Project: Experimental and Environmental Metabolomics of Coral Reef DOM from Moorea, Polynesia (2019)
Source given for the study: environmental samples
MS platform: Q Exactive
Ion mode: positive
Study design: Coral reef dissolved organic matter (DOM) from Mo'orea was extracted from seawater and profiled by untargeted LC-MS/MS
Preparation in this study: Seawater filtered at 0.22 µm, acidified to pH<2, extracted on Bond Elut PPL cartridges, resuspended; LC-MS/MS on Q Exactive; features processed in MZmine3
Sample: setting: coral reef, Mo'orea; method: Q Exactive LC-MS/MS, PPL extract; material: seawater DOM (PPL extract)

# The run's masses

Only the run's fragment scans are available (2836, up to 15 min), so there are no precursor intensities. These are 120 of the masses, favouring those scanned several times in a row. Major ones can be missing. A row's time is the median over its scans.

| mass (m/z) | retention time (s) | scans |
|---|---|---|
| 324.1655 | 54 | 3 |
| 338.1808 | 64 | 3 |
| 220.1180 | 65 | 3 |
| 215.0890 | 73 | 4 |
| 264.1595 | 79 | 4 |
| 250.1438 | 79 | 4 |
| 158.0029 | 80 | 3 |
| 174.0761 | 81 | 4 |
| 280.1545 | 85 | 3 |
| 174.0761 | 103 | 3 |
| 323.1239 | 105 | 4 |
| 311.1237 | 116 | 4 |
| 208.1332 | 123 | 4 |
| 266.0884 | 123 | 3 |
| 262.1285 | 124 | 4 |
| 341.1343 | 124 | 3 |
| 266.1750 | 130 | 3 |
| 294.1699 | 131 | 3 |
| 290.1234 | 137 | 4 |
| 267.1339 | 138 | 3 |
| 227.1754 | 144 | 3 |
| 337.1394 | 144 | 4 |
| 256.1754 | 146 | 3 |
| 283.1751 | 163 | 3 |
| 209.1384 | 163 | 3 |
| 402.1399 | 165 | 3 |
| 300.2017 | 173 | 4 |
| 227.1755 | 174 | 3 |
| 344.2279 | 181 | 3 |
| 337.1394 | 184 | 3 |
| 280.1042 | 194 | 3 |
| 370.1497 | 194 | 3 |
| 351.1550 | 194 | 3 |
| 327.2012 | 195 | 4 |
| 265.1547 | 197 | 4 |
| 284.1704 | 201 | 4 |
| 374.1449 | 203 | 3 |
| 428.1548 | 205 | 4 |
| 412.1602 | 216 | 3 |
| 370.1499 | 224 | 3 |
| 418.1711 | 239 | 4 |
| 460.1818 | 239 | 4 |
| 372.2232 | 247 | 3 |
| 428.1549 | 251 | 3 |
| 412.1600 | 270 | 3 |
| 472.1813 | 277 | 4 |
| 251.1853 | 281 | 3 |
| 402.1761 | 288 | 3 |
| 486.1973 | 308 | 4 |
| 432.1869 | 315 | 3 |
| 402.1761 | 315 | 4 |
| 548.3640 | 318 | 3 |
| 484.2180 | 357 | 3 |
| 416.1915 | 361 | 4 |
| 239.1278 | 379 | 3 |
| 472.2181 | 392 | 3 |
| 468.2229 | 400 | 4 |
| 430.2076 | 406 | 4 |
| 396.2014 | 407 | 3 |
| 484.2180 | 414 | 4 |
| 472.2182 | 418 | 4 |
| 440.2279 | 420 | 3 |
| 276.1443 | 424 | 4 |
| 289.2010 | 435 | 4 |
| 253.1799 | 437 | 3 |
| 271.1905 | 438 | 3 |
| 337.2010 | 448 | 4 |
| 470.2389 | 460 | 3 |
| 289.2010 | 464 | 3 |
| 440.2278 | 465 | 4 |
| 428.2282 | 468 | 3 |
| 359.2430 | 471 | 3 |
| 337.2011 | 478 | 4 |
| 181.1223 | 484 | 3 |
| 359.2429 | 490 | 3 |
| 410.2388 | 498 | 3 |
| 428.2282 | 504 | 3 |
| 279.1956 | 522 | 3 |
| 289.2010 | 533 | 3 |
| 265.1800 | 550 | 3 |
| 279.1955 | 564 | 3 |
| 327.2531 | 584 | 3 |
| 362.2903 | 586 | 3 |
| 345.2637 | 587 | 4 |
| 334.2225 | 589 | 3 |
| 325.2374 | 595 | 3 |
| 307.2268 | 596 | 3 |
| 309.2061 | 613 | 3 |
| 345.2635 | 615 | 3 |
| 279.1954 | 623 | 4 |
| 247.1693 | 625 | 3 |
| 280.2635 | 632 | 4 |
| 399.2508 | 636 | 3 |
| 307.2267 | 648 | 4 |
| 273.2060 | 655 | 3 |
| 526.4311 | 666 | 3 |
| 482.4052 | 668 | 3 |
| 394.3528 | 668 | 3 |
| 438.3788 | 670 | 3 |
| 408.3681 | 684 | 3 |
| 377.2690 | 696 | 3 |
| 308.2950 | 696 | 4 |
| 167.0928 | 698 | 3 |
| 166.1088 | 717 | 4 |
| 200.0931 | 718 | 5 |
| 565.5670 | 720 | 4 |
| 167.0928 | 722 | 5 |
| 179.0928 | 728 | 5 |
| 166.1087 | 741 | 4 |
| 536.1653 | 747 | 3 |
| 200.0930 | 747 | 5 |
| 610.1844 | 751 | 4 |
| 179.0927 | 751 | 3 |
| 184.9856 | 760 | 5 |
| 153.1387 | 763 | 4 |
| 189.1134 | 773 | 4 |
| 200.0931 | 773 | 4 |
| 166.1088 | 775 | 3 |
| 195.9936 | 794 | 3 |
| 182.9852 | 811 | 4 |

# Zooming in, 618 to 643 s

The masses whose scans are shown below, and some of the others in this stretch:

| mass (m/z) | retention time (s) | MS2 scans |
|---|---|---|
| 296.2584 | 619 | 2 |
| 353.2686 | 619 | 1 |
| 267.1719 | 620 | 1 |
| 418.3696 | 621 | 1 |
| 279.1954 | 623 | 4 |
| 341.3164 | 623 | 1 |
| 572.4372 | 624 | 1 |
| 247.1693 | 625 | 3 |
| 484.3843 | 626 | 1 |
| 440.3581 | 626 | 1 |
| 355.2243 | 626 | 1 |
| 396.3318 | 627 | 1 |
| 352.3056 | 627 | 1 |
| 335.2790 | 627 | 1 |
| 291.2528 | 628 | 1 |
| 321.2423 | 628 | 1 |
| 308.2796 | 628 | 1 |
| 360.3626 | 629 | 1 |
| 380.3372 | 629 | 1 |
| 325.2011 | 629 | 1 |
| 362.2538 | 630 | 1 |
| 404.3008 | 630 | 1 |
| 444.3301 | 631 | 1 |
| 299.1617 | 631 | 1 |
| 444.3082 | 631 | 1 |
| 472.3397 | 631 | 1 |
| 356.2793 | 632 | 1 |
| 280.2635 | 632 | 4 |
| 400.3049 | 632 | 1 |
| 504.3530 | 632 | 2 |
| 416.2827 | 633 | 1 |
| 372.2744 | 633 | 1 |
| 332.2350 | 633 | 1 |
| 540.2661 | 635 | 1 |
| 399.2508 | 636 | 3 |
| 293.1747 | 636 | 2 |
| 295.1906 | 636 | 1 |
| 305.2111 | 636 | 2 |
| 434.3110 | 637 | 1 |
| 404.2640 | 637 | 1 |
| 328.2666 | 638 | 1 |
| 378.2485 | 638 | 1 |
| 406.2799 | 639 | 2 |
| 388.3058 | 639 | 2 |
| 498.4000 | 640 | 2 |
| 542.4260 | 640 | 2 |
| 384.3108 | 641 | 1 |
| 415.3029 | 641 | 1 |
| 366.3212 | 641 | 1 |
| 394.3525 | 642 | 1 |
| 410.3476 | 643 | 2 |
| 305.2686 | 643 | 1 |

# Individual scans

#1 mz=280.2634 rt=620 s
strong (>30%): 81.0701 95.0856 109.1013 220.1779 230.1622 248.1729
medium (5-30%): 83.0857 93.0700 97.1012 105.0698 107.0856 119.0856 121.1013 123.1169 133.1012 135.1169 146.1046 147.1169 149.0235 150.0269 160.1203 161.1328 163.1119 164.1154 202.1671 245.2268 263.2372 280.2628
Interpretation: Ion formula probably C18H34NO+. (p = 0.89).
Annotated peaks: m/z 280.2628 C18H34NO+ precursor | m/z 263.2372 C18H31O+ loss of NH3 | m/z 245.2268 C18H29+ loss of H2O + NH3 | m/z 147.1169 C11H15+ | m/z 135.1169 C10H15+ | m/z 133.1012 C10H13+ | m/z 123.1169 C9H15+ | m/z 121.1013 C9H13+ | m/z 119.0856 C9H11+ | m/z 109.1013 C8H13+ | m/z 107.0856 C8H11+ | m/z 105.0698 C8H9+ | m/z 97.1012 C7H13+ | m/z 95.0856 C7H11+ | m/z 93.0700 C7H9+ | m/z 83.0857 C6H11+ | m/z 81.0701 C6H9+

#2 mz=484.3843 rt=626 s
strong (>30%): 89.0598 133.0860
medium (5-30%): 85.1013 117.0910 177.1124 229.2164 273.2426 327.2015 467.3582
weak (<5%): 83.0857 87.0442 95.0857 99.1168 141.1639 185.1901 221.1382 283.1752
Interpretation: [M+NH4]+ of C24H50O8; a weak lead is CCCCCCCCCCOCCOCCOCCOCCOCCOCCOCCO or something close to it. (p = 0.66).
Annotated peaks: m/z 467.3582 C24H51O8+ loss of NH3 | m/z 327.2015 C14H31O8+ | m/z 229.2164 C14H29O2+ | m/z 177.1124 C8H17O4+ | m/z 133.0860 C6H13O3+ | m/z 117.0910 C6H13O2+ | m/z 89.0598 C4H9O2+ | m/z 87.0442 C4H7O2+ | m/z 85.1013 C6H13+

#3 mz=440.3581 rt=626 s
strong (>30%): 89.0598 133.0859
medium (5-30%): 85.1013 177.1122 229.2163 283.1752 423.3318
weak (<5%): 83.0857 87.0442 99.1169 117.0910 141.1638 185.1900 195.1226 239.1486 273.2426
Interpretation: C22H50NO7+; most likely C22H46O7 as [M+NH4]+. No structure assigned. (p = 1.00). Likely class: Organooxygen compounds.
Annotated peaks: m/z 423.3318 C22H47O7+ loss of NH3 | m/z 283.1752 C12H27O7+ | m/z 229.2163 C14H29O2+ | m/z 177.1122 C8H17O4+ | m/z 133.0859 C6H13O3+ | m/z 89.0598 C4H9O2+ | m/z 85.1013 C6H13+
Structure candidates for C22H46O7 [M+NH4]+, most likely first: CCCCCCCCCCOCCOCCOCCOCCOCCOCCO (0.45) | CC(C)CCCCCCCOCCOCCOCCOCCOCCOCCO (0.06) | other (0.49)

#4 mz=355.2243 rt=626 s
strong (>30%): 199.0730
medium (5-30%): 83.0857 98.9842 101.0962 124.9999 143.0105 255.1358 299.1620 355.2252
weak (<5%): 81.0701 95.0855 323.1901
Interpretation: C16H36O6P+; most likely C16H35O6P as [M+H]+. No structure assigned. (p = 0.98).
Annotated peaks: m/z 355.2252 C16H36O6P+ precursor | m/z 299.1620 C12H28O6P+ loss of C4H8 | m/z 255.1358 C10H24O5P+ | m/z 199.0730 C6H16O5P+ | m/z 143.0105 C2H8O5P+ | m/z 124.9999 C2H6O4P+ | m/z 101.0962 C6H13O+ | m/z 98.9842 H4O4P+ | m/z 83.0857 C6H11+
Structure candidates for C16H35O6P [M+H]+, most likely first: CCCCOCCOP(=O)(OCCCC)OCCOCCCC (in silico) (0.22) | other (0.78)

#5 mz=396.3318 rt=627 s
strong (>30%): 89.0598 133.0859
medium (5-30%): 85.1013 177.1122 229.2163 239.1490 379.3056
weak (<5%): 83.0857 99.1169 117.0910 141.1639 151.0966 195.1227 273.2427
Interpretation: [M+NH4]+ of C20H42O6; a weak lead is 2-[2-[2-[2-(2-decoxyethoxy)ethoxy]ethoxy]ethoxy]ethanol, CCCCCCCCCCOCCOCCOCCOCCOCCO or something close to it. (p = 0.52). Likely class: Organooxygen compounds.
Annotated peaks: m/z 379.3056 C20H43O6+ loss of NH3 | m/z 239.1490 C10H23O6+ | m/z 177.1122 C8H17O4+ | m/z 151.0966 C6H15O4+ | m/z 133.0859 C6H13O3+ | m/z 89.0598 C4H9O2+ | m/z 85.1013 C6H13+

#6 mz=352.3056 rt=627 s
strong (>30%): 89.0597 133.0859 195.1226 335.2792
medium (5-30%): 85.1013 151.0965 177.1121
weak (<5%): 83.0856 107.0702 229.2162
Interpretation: C18H42NO5+; most likely C18H38O5 as [M+NH4]+. No structure assigned. (p = 0.99).
Annotated peaks: m/z 335.2792 C18H39O5+ loss of NH3 | m/z 195.1226 C8H19O5+ | m/z 151.0965 C6H15O4+ | m/z 107.0702 C4H11O3+ | m/z 85.1013 C6H13+
Structure candidates for C18H38O5 [M+NH4]+, most likely first: 2-[2-[2-(2-decoxyethoxy)ethoxy]ethoxy]ethanol, CCCCCCCCCCOCCOCCOCCOCCO (0.37) | 2-[2-[2-[2-(8-methylnonoxy)ethoxy]ethoxy]ethoxy]ethanol, CC(C)CCCCCCCOCCOCCOCCOCCO (0.05) | other (0.58)

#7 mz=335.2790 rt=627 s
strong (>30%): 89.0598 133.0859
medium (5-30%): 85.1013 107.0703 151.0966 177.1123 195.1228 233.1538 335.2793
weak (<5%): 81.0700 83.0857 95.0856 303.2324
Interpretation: Elutes with scan 6, and together they fit one molecule, C18H38O5, as [M+NH4]+ there and [M+H]+ here. That would make the ion C18H39O5+.
Annotated peaks: m/z 335.2793 C18H39O5+ precursor | m/z 195.1228 C8H19O5+ | m/z 151.0966 C6H15O4+ | m/z 107.0703 C4H11O3+ | m/z 83.0857 C6H11+

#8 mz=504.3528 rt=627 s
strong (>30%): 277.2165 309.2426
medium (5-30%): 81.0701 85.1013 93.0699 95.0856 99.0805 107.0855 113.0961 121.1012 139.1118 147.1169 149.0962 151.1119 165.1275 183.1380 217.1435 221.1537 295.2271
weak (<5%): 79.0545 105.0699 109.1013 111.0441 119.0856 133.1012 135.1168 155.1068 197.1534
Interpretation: C26H50NO8+; most likely C26H46O8 as [M+NH4]+. No structure assigned. (p = 0.86).
Annotated peaks: m/z 309.2426 C19H33O3+ | m/z 295.2271 C18H31O3+ | m/z 277.2165 C18H29O2+ | m/z 221.1537 C14H21O2+ | m/z 217.1435 C11H21O4+ | m/z 197.1534 C12H21O2+ | m/z 183.1380 C11H19O2+ | m/z 165.1275 C11H17O+ | m/z 155.1068 C9H15O2+ | m/z 151.1119 C10H15O+ | m/z 149.0962 C10H13O+ | m/z 147.1169 C11H15+ | m/z 139.1118 C9H15O+ | m/z 135.1168 C10H15+ | m/z 133.1012 C10H13+ | m/z 121.1012 C9H13+ | m/z 119.0856 C9H11+ | m/z 113.0961 C7H13O+ | m/z 111.0441 C6H7O2+ | m/z 109.1013 C8H13+ | m/z 107.0855 C8H11+ | m/z 105.0699 C8H9+ | m/z 99.0805 C6H11O+ | m/z 95.0856 C7H11+ | m/z 93.0699 C7H9+ | m/z 85.1013 C6H13+ | m/z 81.0701 C6H9+ | m/z 79.0545 C6H7+

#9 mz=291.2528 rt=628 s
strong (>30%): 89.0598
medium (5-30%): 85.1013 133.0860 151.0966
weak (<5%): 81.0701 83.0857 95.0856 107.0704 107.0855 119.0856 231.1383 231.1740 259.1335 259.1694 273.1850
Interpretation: C16H35O4+; most likely C16H34O4 as [M+H]+. No structure assigned. (p = 0.96).
Annotated peaks: m/z 151.0966 C6H15O4+ | m/z 107.0704 C4H11O3+ | m/z 85.1013 C6H13+

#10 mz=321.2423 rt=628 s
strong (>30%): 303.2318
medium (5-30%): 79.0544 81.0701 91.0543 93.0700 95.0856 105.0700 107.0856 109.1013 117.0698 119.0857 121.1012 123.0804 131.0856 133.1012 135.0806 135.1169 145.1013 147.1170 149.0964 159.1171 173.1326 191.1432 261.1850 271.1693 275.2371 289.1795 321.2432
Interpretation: [M+H]+ of C20H32O3; a weak lead is 12,15-Epoxy-13,14-dimethyloctadeca-12,14,16-trienoic acid, CC=Cc1oc(CCCCCCCCCCC(=O)O)c(C)c1C or something close to it. (p = 0.55).
Annotated peaks: m/z 321.2432 C20H33O3+ precursor | m/z 303.2318 C20H31O2+ loss of H2O | m/z 275.2371 C19H31O+ loss of CH2O2 | m/z 261.1850 C17H25O2+ loss of C3H8O | m/z 191.1432 C13H19O+ | m/z 173.1326 C13H17+ | m/z 159.1171 C12H15+ | m/z 149.0964 C10H13O+ | m/z 147.1170 C11H15+ | m/z 145.1013 C11H13+ | m/z 135.1169 C10H15+ | m/z 135.0806 C9H11O+ | m/z 133.1012 C10H13+ | m/z 131.0856 C10H11+ | m/z 123.0804 C8H11O+ | m/z 121.1012 C9H13+ | m/z 119.0857 C9H11+ | m/z 117.0698 C9H9+ | m/z 109.1013 C8H13+ | m/z 107.0856 C8H11+ | m/z 105.0700 C8H9+ | m/z 95.0856 C7H11+ | m/z 93.0700 C7H9+ | m/z 91.0543 C7H7+ | m/z 81.0701 C6H9+ | m/z 79.0544 C6H7+

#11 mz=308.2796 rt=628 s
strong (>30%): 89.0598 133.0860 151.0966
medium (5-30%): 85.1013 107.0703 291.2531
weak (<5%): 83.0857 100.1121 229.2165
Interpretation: Appears at about the same time as scan 9, and the two masses fit one molecule, C16H34O4, as [M+H]+ there and [M+NH4]+ here. [M+NH4]+ of C16H34O4; a weak lead is 2-[2-(2-decoxyethoxy)ethoxy]ethanol, CCCCCCCCCCOCCOCCOCCO or something close to it. (p = 0.56).
Annotated peaks: m/z 291.2531 C16H35O4+ loss of NH3 | m/z 151.0966 C6H15O4+ | m/z 107.0703 C4H11O3+ | m/z 85.1013 C6H13+

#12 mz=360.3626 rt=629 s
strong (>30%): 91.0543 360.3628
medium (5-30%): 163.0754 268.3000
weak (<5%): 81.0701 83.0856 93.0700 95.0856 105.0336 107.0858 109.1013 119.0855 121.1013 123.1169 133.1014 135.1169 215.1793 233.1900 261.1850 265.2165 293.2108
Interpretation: Cetalkonium, CCCCCCCCCCCCCCCC[N+](C)(C)Cc1ccccc1 or a close isomer (C25H46N, [M]+). (p = 0.93).
Annotated peaks: m/z 360.3628 C25H46N+ precursor | m/z 268.3000 C18H38N+ loss of C7H8 | m/z 109.1013 C8H13+ | m/z 95.0856 C7H11+ | m/z 91.0543 C7H7+ | m/z 81.0701 C6H9+

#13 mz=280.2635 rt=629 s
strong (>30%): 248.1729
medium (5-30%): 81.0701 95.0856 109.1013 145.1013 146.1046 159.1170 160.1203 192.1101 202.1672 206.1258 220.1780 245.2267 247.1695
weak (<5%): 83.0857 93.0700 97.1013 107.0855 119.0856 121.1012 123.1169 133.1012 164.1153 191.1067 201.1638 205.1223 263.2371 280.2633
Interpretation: The ion is C18H34NO+. This scan alone may not settle the call. Much of the strong signal is not assigned to this ion.

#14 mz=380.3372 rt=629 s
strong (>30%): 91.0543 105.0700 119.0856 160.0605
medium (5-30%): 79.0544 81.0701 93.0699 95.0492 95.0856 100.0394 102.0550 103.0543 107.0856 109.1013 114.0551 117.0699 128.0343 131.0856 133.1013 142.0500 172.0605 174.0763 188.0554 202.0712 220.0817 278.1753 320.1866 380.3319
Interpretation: Likely 3,6,9,12-Tetraoxatetracosan-1-ol, CCCCCCCCCCCCOCCOCCOCCOCCO or a close isomer (C20H42O5, [M+NH4]+). This scan alone may not settle the call. (p = 0.72).
Annotated peaks: m/z 133.1013 C10H13+ | m/z 131.0856 C10H11+ | m/z 119.0856 C9H11+ | m/z 117.0699 C9H9+ | m/z 109.1013 C8H13+ | m/z 107.0856 C8H11+ | m/z 105.0700 C8H9+ | m/z 103.0543 C8H7+ | m/z 95.0856 C7H11+ | m/z 95.0492 C6H7O+ | m/z 93.0699 C7H9+ | m/z 91.0543 C7H7+ | m/z 81.0701 C6H9+ | m/z 79.0544 C6H7+
Structure candidates for C20H42O5 [M+NH4]+, most likely first: 3,6,9,12-Tetraoxatetracosan-1-ol, CCCCCCCCCCCCOCCOCCOCCOCCO (0.32) | other (0.68)

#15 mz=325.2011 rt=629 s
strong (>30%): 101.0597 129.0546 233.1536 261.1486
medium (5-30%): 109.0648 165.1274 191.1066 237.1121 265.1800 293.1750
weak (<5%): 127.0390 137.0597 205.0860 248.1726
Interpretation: C18H29O5+; most likely C18H28O5 as [M+H]+. No structure assigned. (p = 0.90).
Annotated peaks: m/z 293.1750 C17H25O4+ loss of CH4O | m/z 265.1800 C16H25O3+ loss of C2H4O2 | m/z 261.1486 C16H21O3+ | m/z 237.1121 C13H17O4+ loss of C5H12O | m/z 233.1536 C15H21O2+ loss of C3H8O3 | m/z 191.1066 C12H15O2+ | m/z 165.1274 C11H17O+ | m/z 129.0546 C6H9O3+ | m/z 109.0648 C7H9O+ | m/z 101.0597 C5H9O2+

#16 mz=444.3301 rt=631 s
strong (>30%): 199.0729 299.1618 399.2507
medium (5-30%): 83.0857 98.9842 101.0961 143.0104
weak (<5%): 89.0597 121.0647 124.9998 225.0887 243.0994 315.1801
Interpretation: C24H46NO6+; most likely C24H42O6 as [M+NH4]+. No structure assigned. Much of the strong signal is not assigned to this ion.

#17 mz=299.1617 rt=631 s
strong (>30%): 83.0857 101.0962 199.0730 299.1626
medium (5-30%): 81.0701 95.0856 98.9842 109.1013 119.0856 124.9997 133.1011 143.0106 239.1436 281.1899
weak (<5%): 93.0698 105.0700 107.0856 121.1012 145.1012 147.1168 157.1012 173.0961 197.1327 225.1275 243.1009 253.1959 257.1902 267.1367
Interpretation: Likely Bis(2-butoxyethyl) hydrogen phosphate, CCCCOCCOP(=O)(O)OCCOCCCC or a close isomer (C12H27O6P, [M+H]+). (p = 0.82).
Annotated peaks: m/z 299.1626 C12H28O6P+ precursor | m/z 267.1367 C11H24O5P+ loss of CH4O | m/z 199.0730 C6H16O5P+ | m/z 143.0106 C2H8O5P+ | m/z 133.1011 C10H13+ | m/z 124.9997 C2H6O4P+ | m/z 121.1012 C9H13+ | m/z 119.0856 C9H11+ | m/z 109.1013 C8H13+ | m/z 107.0856 C8H11+ | m/z 101.0962 C6H13O+ | m/z 98.9842 H4O4P+ | m/z 95.0856 C7H11+ | m/z 93.0698 C7H9+ | m/z 83.0857 C6H11+ | m/z 81.0701 C6H9+
Structure candidates for C12H27O6P [M+H]+, most likely first: Bis(2-butoxyethyl) hydrogen phosphate, CCCCOCCOP(=O)(O)OCCOCCCC (0.18) | other (0.82)

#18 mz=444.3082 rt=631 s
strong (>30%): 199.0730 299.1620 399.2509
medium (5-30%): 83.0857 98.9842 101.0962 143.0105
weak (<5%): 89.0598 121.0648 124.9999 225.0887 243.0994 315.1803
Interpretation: C20H47NO7P+; most likely C20H43O7P as [M+NH4]+. No structure assigned. (p = 0.85).
Annotated peaks: m/z 399.2509 C18H40O7P+ loss of C2H7N | m/z 299.1620 C12H28O6P+ | m/z 199.0730 C6H16O5P+ | m/z 143.0105 C2H8O5P+ | m/z 124.9999 C2H6O4P+ | m/z 101.0962 C6H13O+ | m/z 98.9842 H4O4P+ | m/z 83.0857 C6H11+
Structure candidates for C20H43O7P [M+NH4]+, most likely first: CCCCCCOCCOP(=O)(OCCOCCCC)OCCOCCCC (in silico) (0.10) | other (0.90)

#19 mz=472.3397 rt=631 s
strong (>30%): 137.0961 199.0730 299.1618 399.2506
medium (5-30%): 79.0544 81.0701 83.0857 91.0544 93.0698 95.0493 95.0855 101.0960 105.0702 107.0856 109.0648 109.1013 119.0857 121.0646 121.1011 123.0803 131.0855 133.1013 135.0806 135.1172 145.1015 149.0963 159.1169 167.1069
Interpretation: By mass alone: 167.1069 C10H15O2+, 159.1169 C12H15+, 149.0963 C10H13O+, 145.1015 C11H13+, 137.0961 C9H13O+, 135.1172 C10H15+, 135.0806 C9H11O+, 133.1013 C10H13+, 131.0855 C10H11+, 123.0803 C8H11O+, 121.1011 C9H13+, 121.0646 C8H9O+, 119.0857 C9H11+, 109.1013 C8H13+, 109.0648 C7H9O+, 107.0856 C8H11+, 105.0702 C8H9+, 101.0960 C6H13O+, 95.0855 C7H11+, 95.0493 C6H7O+, 93.0698 C7H9+, 91.0544 C7H7+, 83.0857 C6H11+, 81.0701 C6H9+, 79.0544 C6H7+. No formula scored well. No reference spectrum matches.

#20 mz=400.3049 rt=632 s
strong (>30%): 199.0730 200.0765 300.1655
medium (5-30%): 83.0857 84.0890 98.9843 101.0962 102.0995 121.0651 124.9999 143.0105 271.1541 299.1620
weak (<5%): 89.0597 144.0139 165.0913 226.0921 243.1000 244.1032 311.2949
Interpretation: C22H42NO5+; most likely C22H38O5 as [M+NH4]+. No structure assigned. Much of the strong signal is not assigned to this ion.

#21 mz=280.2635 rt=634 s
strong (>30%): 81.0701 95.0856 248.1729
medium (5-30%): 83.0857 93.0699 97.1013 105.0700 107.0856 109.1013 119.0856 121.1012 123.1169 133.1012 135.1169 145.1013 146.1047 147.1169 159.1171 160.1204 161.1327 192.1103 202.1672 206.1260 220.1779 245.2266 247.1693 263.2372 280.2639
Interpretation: The ion is C18H34NO+. This scan alone may not settle the call. (p = 0.98).
Annotated peaks: m/z 280.2639 C18H34NO+ precursor | m/z 263.2372 C18H31O+ loss of NH3 | m/z 245.2266 C18H29+ loss of H2O + NH3 | m/z 147.1169 C11H15+ | m/z 145.1013 C11H13+ | m/z 135.1169 C10H15+ | m/z 133.1012 C10H13+ | m/z 123.1169 C9H15+ | m/z 121.1012 C9H13+ | m/z 119.0856 C9H11+ | m/z 109.1013 C8H13+ | m/z 107.0856 C8H11+ | m/z 105.0700 C8H9+ | m/z 97.1013 C7H13+ | m/z 95.0856 C7H11+ | m/z 93.0699 C7H9+ | m/z 83.0857 C6H11+ | m/z 81.0701 C6H9+

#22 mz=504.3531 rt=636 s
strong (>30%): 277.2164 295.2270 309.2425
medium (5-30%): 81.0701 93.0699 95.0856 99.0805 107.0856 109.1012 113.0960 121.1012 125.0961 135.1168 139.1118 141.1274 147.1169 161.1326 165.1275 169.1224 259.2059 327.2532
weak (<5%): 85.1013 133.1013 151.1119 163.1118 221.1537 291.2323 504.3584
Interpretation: C26H50NO8+; most likely C26H46O8 as [M+NH4]+. No structure assigned. (p = 0.85).
Annotated peaks: m/z 504.3584 C26H50NO8+ precursor | m/z 327.2532 C19H35O4+ | m/z 309.2425 C19H33O3+ | m/z 295.2270 C18H31O3+ | m/z 277.2164 C18H29O2+ | m/z 259.2059 C18H27O+ | m/z 221.1537 C14H21O2+ | m/z 169.1224 C10H17O2+ | m/z 165.1275 C11H17O+ | m/z 163.1118 C11H15O+ | m/z 161.1326 C12H17+ | m/z 151.1119 C10H15O+ | m/z 147.1169 C11H15+ | m/z 141.1274 C9H17O+ | m/z 139.1118 C9H15O+ | m/z 135.1168 C10H15+ | m/z 133.1013 C10H13+ | m/z 125.0961 C8H13O+ | m/z 121.1012 C9H13+ | m/z 113.0960 C7H13O+ | m/z 109.1012 C8H13+ | m/z 107.0856 C8H11+ | m/z 99.0805 C6H11O+ | m/z 95.0856 C7H11+ | m/z 93.0699 C7H9+ | m/z 85.1013 C6H13+ | m/z 81.0701 C6H9+

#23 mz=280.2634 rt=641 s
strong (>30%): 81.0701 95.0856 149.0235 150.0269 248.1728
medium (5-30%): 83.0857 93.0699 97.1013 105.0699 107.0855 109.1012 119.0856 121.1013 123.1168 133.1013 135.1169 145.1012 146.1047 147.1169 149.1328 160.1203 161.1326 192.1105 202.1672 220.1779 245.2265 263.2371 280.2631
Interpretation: The ion is C18H34NO+. (p = 0.91).
Annotated peaks: m/z 280.2631 C18H34NO+ precursor | m/z 263.2371 C18H31O+ loss of NH3 | m/z 245.2265 C18H29+ loss of H2O + NH3 | m/z 149.1328 C11H17+ | m/z 147.1169 C11H15+ | m/z 145.1012 C11H13+ | m/z 135.1169 C10H15+ | m/z 133.1013 C10H13+ | m/z 123.1168 C9H15+ | m/z 121.1013 C9H13+ | m/z 119.0856 C9H11+ | m/z 109.1012 C8H13+ | m/z 107.0855 C8H11+ | m/z 105.0699 C8H9+ | m/z 97.1013 C7H13+ | m/z 95.0856 C7H11+ | m/z 93.0699 C7H9+ | m/z 83.0857 C6H11+ | m/z 81.0701 C6H9+

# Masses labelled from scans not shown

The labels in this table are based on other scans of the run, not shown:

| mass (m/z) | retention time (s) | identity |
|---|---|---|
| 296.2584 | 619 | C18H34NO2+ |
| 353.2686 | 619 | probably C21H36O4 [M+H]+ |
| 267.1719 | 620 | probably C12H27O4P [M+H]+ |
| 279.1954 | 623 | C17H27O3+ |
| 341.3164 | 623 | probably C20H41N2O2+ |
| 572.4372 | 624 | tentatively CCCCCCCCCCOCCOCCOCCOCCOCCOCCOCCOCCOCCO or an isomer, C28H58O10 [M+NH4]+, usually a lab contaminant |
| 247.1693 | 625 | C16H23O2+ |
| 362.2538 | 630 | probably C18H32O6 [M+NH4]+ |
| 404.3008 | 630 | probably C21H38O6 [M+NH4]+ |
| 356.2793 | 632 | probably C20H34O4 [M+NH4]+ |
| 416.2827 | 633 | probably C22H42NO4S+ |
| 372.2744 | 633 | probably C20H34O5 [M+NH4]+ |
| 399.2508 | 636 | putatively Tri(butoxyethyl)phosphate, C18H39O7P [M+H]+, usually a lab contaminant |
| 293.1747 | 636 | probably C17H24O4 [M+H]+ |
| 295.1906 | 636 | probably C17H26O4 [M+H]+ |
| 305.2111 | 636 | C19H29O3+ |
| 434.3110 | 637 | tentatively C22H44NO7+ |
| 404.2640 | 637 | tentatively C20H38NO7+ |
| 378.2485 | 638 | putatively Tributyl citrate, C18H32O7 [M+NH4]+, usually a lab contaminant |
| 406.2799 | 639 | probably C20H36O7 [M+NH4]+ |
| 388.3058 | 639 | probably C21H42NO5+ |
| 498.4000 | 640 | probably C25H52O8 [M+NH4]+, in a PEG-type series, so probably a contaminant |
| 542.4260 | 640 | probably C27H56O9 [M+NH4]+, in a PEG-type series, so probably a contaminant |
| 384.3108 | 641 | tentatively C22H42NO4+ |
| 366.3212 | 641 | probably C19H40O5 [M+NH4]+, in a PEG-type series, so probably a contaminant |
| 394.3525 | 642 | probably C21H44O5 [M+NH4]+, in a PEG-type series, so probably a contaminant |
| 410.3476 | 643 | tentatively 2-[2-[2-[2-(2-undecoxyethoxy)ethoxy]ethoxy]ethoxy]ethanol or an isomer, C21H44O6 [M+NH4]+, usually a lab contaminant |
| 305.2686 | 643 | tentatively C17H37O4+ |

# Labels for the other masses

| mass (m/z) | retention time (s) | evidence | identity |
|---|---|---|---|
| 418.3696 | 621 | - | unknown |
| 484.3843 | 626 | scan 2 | tentatively CCCCCCCCCCOCCOCCOCCOCCOCCOCCOCCO or an isomer, C24H50O8 [M+NH4]+, usually a lab contaminant |
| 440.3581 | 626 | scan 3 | probably C22H46O7 [M+NH4]+, in a PEG-type series, so probably a contaminant |
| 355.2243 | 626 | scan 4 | probably C16H35O6P [M+H]+ |
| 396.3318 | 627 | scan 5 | tentatively 2-[2-[2-[2-(2-decoxyethoxy)ethoxy]ethoxy]ethoxy]ethanol or an isomer, C20H42O6 [M+NH4]+, usually a lab contaminant |
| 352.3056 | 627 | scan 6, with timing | probably [M+NH4]+ of the molecule that gives 335.2790 (C18H38O5) |
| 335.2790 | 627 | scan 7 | probably C18H38O5 [M+H]+ |
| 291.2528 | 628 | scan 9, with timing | probably [M+H]+ of the molecule that gives 308.2796 (tentatively 2-[2-(2-decoxyethoxy)ethoxy]ethanol or an isomer), usually a lab contaminant |
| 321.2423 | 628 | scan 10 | tentatively 12,15-Epoxy-13,14-dimethyloctadeca-12,14,16-trienoic acid or an isomer, C20H32O3 [M+H]+ |
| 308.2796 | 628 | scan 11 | tentatively 2-[2-(2-decoxyethoxy)ethoxy]ethanol or an isomer, C16H34O4 [M+NH4]+, usually a lab contaminant |
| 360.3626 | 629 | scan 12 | Cetalkonium or an isomer, C25H46N [M]+, usually a lab contaminant |
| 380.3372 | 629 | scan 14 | likely 3,6,9,12-Tetraoxatetracosan-1-ol or an isomer, C20H42O5 [M+NH4]+, usually a lab contaminant |
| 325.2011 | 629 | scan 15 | probably C18H28O5 [M+H]+ |
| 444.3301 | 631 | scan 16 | probably C24H42O6 [M+NH4]+ (the spectrum may be mixed) |
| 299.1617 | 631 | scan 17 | likely Bis(2-butoxyethyl) hydrogen phosphate or an isomer, C12H27O6P [M+H]+, usually a lab contaminant |
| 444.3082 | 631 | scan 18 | probably C20H43O7P [M+NH4]+ |
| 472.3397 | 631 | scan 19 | unknown |
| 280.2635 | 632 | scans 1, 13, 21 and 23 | tentatively C18H34NO+ |
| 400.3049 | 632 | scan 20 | probably C22H38O5 [M+NH4]+ (the spectrum may be mixed) |
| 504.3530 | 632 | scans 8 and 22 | probably C26H46O8 [M+NH4]+ |
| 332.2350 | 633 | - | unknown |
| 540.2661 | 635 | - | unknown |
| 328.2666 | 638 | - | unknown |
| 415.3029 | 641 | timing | probably [M+Na]+ of the molecule that gives 410.3476 (C21H44O6), usually a lab contaminant |

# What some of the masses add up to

- At 627 s, 2 masses probably come from one molecule, C18H38O5: 335.2790 [M+H]+ and 352.3056 [M+NH4]+.
- At 628 s, 2 masses probably come from one molecule, tentatively 2-[2-(2-decoxyethoxy)ethoxy]ethanol or an isomer (C16H34O4), usually a lab contaminant: 308.2796 [M+NH4]+ and 291.2528 [M+H]+.
- At 643 s, 2 masses probably come from one molecule, tentatively 2-[2-[2-[2-(2-undecoxyethoxy)ethoxy]ethoxy]ethoxy]ethanol or an isomer (C21H44O6), usually a lab contaminant: 410.3476 [M+NH4]+ and 415.3029 [M+Na]+.